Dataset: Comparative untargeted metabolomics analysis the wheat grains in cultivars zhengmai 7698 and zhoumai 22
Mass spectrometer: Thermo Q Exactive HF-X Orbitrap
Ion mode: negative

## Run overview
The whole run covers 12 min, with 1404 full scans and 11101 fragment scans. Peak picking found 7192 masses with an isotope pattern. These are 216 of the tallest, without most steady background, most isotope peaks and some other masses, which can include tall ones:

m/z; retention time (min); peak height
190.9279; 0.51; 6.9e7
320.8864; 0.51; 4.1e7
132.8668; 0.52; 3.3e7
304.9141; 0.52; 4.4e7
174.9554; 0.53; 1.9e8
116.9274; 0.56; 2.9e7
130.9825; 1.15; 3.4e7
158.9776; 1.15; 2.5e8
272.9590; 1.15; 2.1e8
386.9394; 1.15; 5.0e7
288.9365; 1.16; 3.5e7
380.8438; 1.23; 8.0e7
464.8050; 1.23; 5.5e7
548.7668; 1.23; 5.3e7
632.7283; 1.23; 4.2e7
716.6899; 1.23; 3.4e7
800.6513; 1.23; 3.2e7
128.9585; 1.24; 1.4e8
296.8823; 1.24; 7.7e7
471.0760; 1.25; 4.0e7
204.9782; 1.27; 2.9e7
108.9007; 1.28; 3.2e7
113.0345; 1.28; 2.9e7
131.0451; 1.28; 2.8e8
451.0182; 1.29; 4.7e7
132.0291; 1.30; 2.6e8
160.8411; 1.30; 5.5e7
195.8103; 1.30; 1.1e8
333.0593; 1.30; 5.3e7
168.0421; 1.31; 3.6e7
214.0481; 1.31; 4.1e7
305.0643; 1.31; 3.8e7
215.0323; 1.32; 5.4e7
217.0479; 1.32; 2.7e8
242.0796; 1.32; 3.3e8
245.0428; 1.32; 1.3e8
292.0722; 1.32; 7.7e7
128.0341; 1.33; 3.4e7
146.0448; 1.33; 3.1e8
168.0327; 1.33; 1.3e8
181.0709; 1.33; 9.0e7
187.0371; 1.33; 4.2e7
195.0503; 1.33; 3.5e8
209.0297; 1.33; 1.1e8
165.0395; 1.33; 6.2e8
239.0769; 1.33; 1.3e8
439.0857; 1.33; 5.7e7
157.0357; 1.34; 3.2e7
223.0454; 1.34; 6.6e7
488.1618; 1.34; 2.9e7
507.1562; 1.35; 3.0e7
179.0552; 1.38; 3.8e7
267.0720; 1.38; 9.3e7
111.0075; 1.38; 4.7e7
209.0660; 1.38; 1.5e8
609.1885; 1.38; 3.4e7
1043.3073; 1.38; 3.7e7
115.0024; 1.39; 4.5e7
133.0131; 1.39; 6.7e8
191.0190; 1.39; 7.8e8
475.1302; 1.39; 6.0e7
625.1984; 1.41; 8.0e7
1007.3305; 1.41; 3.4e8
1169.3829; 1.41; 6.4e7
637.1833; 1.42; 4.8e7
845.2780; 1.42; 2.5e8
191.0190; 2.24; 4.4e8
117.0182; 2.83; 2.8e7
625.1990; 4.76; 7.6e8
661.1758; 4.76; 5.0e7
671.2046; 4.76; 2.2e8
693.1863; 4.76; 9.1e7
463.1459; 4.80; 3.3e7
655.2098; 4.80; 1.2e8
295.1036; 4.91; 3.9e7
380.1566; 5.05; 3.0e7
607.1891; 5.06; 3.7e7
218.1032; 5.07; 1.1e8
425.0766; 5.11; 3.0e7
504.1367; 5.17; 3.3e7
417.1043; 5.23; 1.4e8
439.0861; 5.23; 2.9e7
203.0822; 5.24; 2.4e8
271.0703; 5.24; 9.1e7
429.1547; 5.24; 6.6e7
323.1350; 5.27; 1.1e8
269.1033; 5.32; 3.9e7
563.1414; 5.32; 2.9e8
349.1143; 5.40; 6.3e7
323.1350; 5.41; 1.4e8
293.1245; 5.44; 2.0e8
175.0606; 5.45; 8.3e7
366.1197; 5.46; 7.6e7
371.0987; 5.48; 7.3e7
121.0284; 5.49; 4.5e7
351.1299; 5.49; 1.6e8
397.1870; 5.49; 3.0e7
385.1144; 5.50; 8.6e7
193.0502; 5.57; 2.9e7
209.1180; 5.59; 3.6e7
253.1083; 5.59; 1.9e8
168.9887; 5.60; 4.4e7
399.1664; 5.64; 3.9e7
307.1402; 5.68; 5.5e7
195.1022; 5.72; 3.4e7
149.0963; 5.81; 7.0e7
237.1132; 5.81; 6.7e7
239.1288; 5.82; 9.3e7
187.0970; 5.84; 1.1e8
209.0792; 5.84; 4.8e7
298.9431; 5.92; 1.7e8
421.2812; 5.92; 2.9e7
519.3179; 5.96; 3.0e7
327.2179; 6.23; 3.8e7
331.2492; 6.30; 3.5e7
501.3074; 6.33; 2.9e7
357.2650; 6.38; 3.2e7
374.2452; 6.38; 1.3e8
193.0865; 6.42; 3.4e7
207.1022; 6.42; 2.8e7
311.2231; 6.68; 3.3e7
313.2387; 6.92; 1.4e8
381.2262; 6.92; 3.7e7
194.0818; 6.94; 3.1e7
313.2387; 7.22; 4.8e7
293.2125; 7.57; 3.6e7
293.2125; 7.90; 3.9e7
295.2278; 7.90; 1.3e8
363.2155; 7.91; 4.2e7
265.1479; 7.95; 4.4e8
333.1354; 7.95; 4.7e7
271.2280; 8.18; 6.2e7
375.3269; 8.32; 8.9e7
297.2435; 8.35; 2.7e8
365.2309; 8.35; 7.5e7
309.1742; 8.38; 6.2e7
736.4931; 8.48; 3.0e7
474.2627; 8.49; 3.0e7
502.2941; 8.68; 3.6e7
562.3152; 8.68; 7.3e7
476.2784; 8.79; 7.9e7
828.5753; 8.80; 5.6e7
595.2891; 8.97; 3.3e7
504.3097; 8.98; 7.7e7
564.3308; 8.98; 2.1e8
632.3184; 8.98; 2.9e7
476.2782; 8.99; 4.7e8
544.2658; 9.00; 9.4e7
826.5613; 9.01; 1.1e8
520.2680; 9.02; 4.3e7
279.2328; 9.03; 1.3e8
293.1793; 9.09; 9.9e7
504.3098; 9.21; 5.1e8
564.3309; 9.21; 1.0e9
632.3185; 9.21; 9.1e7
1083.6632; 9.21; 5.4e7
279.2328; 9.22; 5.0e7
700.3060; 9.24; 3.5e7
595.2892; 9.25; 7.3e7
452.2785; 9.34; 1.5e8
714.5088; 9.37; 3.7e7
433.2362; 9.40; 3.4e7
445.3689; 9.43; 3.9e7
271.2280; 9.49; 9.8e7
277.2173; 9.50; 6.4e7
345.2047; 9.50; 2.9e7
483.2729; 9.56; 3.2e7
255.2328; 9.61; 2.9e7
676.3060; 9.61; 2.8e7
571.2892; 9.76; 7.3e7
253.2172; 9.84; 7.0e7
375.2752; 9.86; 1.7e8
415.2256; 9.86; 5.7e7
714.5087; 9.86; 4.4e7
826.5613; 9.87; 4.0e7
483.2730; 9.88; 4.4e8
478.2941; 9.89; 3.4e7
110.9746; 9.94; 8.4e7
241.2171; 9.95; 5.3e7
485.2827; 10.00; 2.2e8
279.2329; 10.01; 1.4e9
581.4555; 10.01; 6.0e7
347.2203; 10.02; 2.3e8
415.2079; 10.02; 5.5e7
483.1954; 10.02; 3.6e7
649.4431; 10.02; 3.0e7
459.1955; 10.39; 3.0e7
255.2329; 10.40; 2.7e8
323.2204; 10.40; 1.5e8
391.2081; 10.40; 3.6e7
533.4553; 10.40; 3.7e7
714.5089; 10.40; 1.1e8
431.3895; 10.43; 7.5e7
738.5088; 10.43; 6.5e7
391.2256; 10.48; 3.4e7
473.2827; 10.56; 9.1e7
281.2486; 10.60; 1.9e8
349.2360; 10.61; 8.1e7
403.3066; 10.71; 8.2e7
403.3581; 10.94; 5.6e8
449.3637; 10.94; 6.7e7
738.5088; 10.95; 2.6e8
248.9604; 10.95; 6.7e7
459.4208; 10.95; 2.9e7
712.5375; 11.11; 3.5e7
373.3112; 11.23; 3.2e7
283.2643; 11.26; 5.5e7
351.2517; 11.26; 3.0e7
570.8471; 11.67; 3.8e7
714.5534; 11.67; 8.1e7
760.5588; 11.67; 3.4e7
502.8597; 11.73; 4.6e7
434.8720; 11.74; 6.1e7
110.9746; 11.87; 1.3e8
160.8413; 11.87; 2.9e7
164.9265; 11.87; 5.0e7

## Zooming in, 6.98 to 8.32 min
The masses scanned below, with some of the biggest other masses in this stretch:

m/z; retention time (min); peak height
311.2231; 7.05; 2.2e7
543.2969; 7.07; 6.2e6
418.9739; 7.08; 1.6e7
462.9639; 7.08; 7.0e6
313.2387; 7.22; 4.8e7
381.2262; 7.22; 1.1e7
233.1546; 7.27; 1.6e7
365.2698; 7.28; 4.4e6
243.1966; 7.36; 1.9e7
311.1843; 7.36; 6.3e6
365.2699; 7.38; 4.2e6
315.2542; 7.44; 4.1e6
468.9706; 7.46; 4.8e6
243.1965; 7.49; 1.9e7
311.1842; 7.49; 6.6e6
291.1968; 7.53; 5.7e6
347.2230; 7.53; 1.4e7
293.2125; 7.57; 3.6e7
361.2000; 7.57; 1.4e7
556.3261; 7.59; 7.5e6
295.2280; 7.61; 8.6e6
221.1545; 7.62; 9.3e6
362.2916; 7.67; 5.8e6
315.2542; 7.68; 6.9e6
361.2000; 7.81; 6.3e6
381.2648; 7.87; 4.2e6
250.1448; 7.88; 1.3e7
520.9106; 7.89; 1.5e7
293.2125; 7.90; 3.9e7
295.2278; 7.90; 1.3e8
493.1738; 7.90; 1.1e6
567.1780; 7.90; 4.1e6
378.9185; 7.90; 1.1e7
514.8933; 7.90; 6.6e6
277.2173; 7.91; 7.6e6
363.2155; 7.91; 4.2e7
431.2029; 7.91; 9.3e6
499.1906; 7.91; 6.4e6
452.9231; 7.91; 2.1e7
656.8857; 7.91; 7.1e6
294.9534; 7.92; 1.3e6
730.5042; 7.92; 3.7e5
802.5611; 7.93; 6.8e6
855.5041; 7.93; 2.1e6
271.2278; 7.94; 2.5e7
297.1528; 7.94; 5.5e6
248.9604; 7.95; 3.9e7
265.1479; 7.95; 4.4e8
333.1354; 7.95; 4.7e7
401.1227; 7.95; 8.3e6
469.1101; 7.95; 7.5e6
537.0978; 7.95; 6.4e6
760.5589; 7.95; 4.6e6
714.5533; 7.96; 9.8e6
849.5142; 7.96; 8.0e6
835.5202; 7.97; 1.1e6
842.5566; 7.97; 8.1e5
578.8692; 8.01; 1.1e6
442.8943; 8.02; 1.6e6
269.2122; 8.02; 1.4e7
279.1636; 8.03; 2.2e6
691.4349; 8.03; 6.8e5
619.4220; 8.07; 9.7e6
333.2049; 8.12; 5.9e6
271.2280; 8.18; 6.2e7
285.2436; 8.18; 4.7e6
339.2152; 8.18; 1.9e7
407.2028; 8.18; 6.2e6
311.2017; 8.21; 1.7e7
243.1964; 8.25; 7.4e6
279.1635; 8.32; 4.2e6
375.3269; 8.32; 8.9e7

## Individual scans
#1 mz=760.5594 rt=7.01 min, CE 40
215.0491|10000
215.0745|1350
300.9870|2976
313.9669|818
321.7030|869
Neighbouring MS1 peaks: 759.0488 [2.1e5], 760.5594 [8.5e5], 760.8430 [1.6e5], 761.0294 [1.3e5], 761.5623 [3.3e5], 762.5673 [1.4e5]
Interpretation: The ion is C41H78NO11-. Another ion of the same compound would help confirm this. Estimated probability 0.91.

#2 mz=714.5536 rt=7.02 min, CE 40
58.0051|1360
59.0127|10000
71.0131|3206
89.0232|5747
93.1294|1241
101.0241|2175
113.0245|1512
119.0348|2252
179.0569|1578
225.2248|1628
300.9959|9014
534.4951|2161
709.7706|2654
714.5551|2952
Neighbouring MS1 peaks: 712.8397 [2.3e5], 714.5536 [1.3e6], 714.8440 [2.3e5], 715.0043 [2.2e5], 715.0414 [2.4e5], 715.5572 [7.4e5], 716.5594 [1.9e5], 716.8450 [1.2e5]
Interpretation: C40H76NO9-; most likely C40H77NO9 as [M-H]-. No structure assigned. Estimated probability 0.88.
Peak assignments: 714.5551 C40H76NO9- (precursor); 179.0569 C9H9NO3-•; 119.0348 C4H7O4-; 113.0245 C5H5O3-; 101.0241 C4H5O3-; 89.0232 C3H5O3-; 71.0131 C3H3O2-; 59.0127 C2H3O2-

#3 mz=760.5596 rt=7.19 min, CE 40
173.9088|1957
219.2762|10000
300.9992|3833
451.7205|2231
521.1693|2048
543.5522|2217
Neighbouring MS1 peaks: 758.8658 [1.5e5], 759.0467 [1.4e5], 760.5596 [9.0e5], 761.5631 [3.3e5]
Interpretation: Appears at about the same time as scan 2, and the two masses fit one molecule, C40H77NO9, as [M-H]- there and [M+HCOO]- here. That would make the ion C41H78NO11-.

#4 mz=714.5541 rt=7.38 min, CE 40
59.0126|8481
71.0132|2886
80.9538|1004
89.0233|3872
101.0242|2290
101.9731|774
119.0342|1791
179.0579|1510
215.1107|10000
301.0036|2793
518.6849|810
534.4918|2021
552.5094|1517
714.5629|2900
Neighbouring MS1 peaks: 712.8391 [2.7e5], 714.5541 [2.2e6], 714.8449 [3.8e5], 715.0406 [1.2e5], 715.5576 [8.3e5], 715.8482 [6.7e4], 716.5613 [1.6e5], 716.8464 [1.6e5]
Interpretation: The ion is C40H76NO9-. Estimated probability 0.93.
Peak assignments: 552.5094 C38H66NO-; 179.0579 C9H9NO3-•; 119.0342 C4H7O4-; 101.0242 C4H5O3-; 89.0233 C3H5O3-; 71.0132 C3H3O2-; 59.0126 C2H3O2-

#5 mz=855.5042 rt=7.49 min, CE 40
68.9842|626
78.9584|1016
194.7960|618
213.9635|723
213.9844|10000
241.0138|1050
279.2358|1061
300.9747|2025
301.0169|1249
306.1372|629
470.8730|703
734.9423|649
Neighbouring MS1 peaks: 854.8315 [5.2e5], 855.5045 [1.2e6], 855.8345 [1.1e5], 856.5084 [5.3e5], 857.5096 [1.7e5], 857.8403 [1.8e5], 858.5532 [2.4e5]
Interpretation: Tentative composition C45H76O13P-. A better scan would help confirm this.

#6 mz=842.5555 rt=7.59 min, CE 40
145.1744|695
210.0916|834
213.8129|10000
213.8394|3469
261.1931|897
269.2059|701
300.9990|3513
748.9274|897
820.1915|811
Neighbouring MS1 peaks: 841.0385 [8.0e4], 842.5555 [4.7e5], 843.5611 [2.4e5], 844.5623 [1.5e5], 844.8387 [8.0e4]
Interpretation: Tentative composition C45H81NO11P-. Much of the strong signal is not assigned to this ion.

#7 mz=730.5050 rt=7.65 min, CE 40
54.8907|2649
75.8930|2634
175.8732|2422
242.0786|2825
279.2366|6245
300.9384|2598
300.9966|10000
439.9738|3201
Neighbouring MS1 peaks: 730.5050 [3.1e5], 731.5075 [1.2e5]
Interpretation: Tentative composition C39H73NO9P-. A better scan would help confirm this. Much of the strong signal is not assigned to this ion.

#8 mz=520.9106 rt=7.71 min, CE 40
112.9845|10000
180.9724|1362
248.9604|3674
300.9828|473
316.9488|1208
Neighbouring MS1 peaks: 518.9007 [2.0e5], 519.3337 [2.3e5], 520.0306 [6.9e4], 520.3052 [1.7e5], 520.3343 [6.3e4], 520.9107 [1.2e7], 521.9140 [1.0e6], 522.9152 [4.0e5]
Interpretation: Likely inorganic or metal-containing ion. Estimated probability 0.80.

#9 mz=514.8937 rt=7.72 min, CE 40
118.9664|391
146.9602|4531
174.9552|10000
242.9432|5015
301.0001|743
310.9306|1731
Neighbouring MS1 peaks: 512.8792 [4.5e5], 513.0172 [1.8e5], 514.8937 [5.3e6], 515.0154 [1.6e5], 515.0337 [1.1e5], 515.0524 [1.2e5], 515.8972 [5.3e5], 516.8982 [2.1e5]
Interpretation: Likely inorganic or metal-containing ion. A better scan would help confirm this. Estimated probability 0.78.

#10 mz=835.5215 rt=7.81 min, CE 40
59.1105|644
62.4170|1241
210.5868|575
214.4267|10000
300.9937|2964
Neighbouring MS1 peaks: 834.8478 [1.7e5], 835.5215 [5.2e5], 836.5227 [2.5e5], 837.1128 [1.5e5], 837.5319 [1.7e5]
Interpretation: Tentative composition C43H78O13P-. What was isolated is the M+2 isotope of that ion.

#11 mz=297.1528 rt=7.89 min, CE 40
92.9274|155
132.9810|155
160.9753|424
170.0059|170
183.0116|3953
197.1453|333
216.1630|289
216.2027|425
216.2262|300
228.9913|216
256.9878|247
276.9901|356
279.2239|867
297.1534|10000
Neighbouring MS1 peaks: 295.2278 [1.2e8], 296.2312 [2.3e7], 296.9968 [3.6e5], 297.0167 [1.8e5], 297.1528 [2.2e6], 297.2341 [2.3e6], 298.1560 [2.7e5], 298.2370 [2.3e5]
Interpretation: Tentative formulas, best first: C16H25O3S-, score 0.27. The spectrum may be mixed.

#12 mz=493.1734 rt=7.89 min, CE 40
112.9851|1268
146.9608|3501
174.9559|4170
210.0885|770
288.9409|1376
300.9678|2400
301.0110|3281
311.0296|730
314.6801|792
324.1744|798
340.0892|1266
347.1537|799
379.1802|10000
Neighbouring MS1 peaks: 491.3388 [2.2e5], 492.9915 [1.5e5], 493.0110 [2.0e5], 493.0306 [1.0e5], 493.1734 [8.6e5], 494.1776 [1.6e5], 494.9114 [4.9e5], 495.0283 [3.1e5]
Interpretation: Tentative formulas, best first: C23H30FN4O3S2-, score 0.13.

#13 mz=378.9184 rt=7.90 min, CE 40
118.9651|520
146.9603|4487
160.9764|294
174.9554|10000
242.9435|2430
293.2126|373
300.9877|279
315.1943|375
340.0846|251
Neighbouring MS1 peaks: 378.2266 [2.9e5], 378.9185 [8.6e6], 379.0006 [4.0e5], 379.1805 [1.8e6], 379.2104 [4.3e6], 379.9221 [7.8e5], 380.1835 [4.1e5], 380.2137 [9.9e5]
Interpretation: Likely inorganic or metal-containing ion. Estimated probability 0.80.

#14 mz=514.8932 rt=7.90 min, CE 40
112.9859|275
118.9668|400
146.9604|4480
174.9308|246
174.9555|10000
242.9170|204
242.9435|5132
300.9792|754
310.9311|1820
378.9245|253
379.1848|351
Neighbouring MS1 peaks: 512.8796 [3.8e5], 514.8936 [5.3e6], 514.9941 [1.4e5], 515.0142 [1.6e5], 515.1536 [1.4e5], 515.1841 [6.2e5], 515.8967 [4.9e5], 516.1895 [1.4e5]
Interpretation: Likely inorganic or metal-containing ion. A better scan would help confirm this. Estimated probability 0.78.

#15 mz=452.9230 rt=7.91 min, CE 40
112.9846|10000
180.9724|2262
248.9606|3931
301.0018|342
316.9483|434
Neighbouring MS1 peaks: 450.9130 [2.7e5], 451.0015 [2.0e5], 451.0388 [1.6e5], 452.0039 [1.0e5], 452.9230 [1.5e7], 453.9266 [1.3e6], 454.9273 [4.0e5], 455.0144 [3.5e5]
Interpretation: Likely inorganic or metal-containing ion. Estimated probability 0.80.

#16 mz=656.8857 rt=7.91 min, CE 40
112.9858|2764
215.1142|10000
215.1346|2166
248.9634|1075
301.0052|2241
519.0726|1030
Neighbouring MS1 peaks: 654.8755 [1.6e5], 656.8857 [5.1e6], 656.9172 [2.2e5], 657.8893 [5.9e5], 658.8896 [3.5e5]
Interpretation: Likely inorganic or metal-containing ion. A better scan would help confirm this. Estimated probability 0.78.

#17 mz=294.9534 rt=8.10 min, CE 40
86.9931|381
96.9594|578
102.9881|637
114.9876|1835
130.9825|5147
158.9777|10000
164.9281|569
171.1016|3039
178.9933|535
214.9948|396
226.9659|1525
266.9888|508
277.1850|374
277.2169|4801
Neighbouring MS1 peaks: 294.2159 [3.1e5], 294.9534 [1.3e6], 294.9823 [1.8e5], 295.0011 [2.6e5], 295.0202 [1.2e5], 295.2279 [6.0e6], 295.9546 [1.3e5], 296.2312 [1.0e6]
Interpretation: Likely inorganic or metal-containing ion. A better scan would help confirm this. Estimated probability 0.78. The spectrum may be mixed.

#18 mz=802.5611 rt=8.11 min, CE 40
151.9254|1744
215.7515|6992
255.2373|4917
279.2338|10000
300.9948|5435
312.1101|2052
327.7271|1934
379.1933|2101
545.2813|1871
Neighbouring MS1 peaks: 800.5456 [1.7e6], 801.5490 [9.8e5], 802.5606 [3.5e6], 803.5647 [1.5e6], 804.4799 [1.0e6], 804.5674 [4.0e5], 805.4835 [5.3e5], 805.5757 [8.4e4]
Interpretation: The ion is C43H81NO10P-.

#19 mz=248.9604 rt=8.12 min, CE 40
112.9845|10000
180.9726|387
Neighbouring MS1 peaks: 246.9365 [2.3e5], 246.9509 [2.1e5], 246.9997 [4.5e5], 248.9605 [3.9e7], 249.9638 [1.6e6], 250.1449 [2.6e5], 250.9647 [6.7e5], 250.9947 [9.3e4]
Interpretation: Reads as salt cluster ion (C4O4F6Na-). Estimated probability 0.97.

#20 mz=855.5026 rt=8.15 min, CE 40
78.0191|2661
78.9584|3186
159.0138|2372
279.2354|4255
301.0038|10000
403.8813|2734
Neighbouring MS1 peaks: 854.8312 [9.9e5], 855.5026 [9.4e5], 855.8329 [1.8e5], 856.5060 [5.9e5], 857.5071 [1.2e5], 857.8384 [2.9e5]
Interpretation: Tentatively the lipid PI 34:2 (C43H79O13P, [M+Na-2H]-). Another ion of the same compound would help confirm this. Estimated probability 0.67. The spectrum may be mixed.
Peak assignments: 78.9584 O3P-

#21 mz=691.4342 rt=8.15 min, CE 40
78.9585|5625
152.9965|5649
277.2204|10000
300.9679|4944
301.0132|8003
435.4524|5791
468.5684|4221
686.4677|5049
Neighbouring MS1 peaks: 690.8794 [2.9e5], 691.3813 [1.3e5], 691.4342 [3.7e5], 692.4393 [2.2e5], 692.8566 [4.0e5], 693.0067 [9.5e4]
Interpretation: Tentative composition C39H64O8P-. The spectrum may be mixed.

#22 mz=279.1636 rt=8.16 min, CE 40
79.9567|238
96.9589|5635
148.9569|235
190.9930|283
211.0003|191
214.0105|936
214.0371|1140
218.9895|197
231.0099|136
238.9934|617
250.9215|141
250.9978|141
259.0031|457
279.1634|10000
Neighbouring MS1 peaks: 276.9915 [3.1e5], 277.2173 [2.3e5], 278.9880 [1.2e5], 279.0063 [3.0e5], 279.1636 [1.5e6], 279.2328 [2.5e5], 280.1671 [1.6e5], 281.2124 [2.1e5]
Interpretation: Tentative formulas, best first: C13H27O4S-, score 0.08.

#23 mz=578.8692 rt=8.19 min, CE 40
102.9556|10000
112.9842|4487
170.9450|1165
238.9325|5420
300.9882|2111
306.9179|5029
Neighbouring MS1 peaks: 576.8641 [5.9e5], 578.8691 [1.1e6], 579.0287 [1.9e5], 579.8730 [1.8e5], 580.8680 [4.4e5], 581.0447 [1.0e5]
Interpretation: Likely inorganic or metal-containing ion. Estimated probability 0.80.

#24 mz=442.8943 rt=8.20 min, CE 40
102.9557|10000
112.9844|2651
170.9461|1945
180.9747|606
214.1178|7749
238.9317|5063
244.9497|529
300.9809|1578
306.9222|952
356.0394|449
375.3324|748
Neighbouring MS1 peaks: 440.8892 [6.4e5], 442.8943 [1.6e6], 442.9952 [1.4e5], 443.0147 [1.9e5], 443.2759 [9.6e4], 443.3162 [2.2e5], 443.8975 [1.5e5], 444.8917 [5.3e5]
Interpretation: Likely inorganic or metal-containing ion. Estimated probability 0.80.

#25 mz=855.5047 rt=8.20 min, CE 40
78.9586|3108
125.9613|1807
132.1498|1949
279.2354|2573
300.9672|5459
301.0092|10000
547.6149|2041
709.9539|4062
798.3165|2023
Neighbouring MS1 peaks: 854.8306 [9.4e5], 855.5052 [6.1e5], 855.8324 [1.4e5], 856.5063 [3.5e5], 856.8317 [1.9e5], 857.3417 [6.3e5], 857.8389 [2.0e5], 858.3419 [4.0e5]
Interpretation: Tentative composition C43H77NaO13P-. Another ion of the same compound would help confirm this. The spectrum may be mixed.

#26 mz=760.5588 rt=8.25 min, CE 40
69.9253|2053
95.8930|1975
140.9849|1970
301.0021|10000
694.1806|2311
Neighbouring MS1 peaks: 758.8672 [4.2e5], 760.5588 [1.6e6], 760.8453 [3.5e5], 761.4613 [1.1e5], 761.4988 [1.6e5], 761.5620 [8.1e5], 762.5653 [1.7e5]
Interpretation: This mass peaks at the same time as that of scan 2, and together they fit one molecule, C40H77NO9, as [M-H]- there and [M+HCOO]- here. So this ion is probably C41H78NO11-.

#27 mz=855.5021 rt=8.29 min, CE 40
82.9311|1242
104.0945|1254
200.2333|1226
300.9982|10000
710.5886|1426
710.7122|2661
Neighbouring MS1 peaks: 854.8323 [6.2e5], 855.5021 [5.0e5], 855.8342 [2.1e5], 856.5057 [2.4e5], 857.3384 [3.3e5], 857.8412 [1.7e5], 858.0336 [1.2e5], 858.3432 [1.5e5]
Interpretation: Tentative composition C43H77NaO13P-. Another ion of the same compound would help confirm this. The spectrum may be mixed.

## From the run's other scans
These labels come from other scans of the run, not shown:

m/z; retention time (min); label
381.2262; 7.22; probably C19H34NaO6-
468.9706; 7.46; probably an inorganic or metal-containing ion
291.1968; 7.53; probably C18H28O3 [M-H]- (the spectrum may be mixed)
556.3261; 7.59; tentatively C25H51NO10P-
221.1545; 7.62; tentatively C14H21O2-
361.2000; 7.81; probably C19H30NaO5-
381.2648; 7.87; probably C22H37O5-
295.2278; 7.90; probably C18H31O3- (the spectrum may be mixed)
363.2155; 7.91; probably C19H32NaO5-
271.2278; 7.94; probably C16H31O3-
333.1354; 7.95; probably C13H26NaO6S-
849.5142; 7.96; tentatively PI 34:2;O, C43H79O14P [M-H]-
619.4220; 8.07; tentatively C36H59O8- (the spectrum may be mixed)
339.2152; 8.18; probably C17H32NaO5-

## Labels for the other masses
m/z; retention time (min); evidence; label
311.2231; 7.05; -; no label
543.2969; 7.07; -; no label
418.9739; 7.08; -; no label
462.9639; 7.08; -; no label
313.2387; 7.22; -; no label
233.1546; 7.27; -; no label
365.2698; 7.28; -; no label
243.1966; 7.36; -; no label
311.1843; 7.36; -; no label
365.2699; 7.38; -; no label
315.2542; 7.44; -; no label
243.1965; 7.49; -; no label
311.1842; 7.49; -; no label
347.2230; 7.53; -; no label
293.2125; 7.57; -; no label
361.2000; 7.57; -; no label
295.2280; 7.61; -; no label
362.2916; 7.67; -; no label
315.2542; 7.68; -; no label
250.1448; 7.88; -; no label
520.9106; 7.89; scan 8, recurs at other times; probably an inorganic or metal-containing ion (perhaps background, or a peak's tail)
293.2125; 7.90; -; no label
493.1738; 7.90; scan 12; no label
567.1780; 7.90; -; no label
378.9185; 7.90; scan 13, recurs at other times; probably an inorganic or metal-containing ion (perhaps background, or a peak's tail)
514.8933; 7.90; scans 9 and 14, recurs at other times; probably an inorganic or metal-containing ion (perhaps background, or a peak's tail)
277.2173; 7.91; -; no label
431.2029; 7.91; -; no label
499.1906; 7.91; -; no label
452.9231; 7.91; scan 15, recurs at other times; probably an inorganic or metal-containing ion (perhaps background, or a peak's tail)
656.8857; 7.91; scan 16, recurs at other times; probably an inorganic or metal-containing ion (perhaps background, or a peak's tail)
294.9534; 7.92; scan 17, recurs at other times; probably an inorganic or metal-containing ion (perhaps background, or a peak's tail)
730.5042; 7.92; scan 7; tentatively C39H73NO9P- (the spectrum may be mixed)
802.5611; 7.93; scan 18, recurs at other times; probably C43H81NO10P- (perhaps background, or a peak's tail)
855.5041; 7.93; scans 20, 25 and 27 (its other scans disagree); tentatively PI 34:2, C43H79O13P [M+Na-2H]- (the spectrum may be mixed)
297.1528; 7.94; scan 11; no label
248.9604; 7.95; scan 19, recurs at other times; probably a salt cluster ion (perhaps background, or a peak's tail)
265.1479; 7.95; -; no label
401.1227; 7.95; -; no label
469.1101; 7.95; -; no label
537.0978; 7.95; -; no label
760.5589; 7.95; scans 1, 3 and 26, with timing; probably [M+HCOO]- of the molecule that gives 714.5533 (C40H77NO9)
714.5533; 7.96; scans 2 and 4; probably C40H77NO9 [M-H]-
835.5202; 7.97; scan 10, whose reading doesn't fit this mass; no label
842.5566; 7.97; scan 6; tentatively C45H81NO11P- (the spectrum may be mixed)
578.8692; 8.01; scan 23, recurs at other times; probably an inorganic or metal-containing ion (perhaps background, or a peak's tail)
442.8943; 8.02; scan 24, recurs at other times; probably an inorganic or metal-containing ion (perhaps background, or a peak's tail)
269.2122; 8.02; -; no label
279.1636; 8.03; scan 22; no label
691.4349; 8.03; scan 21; tentatively C39H64O8P- (the spectrum may be mixed)
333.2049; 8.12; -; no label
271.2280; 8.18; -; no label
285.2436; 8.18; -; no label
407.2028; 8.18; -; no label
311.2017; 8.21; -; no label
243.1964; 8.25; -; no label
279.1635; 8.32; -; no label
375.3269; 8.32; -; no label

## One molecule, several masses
- At 7.96 min, 2 masses probably come from one molecule, C40H77NO9: 714.5533 [M-H]- and 760.5589 [M+HCOO]-.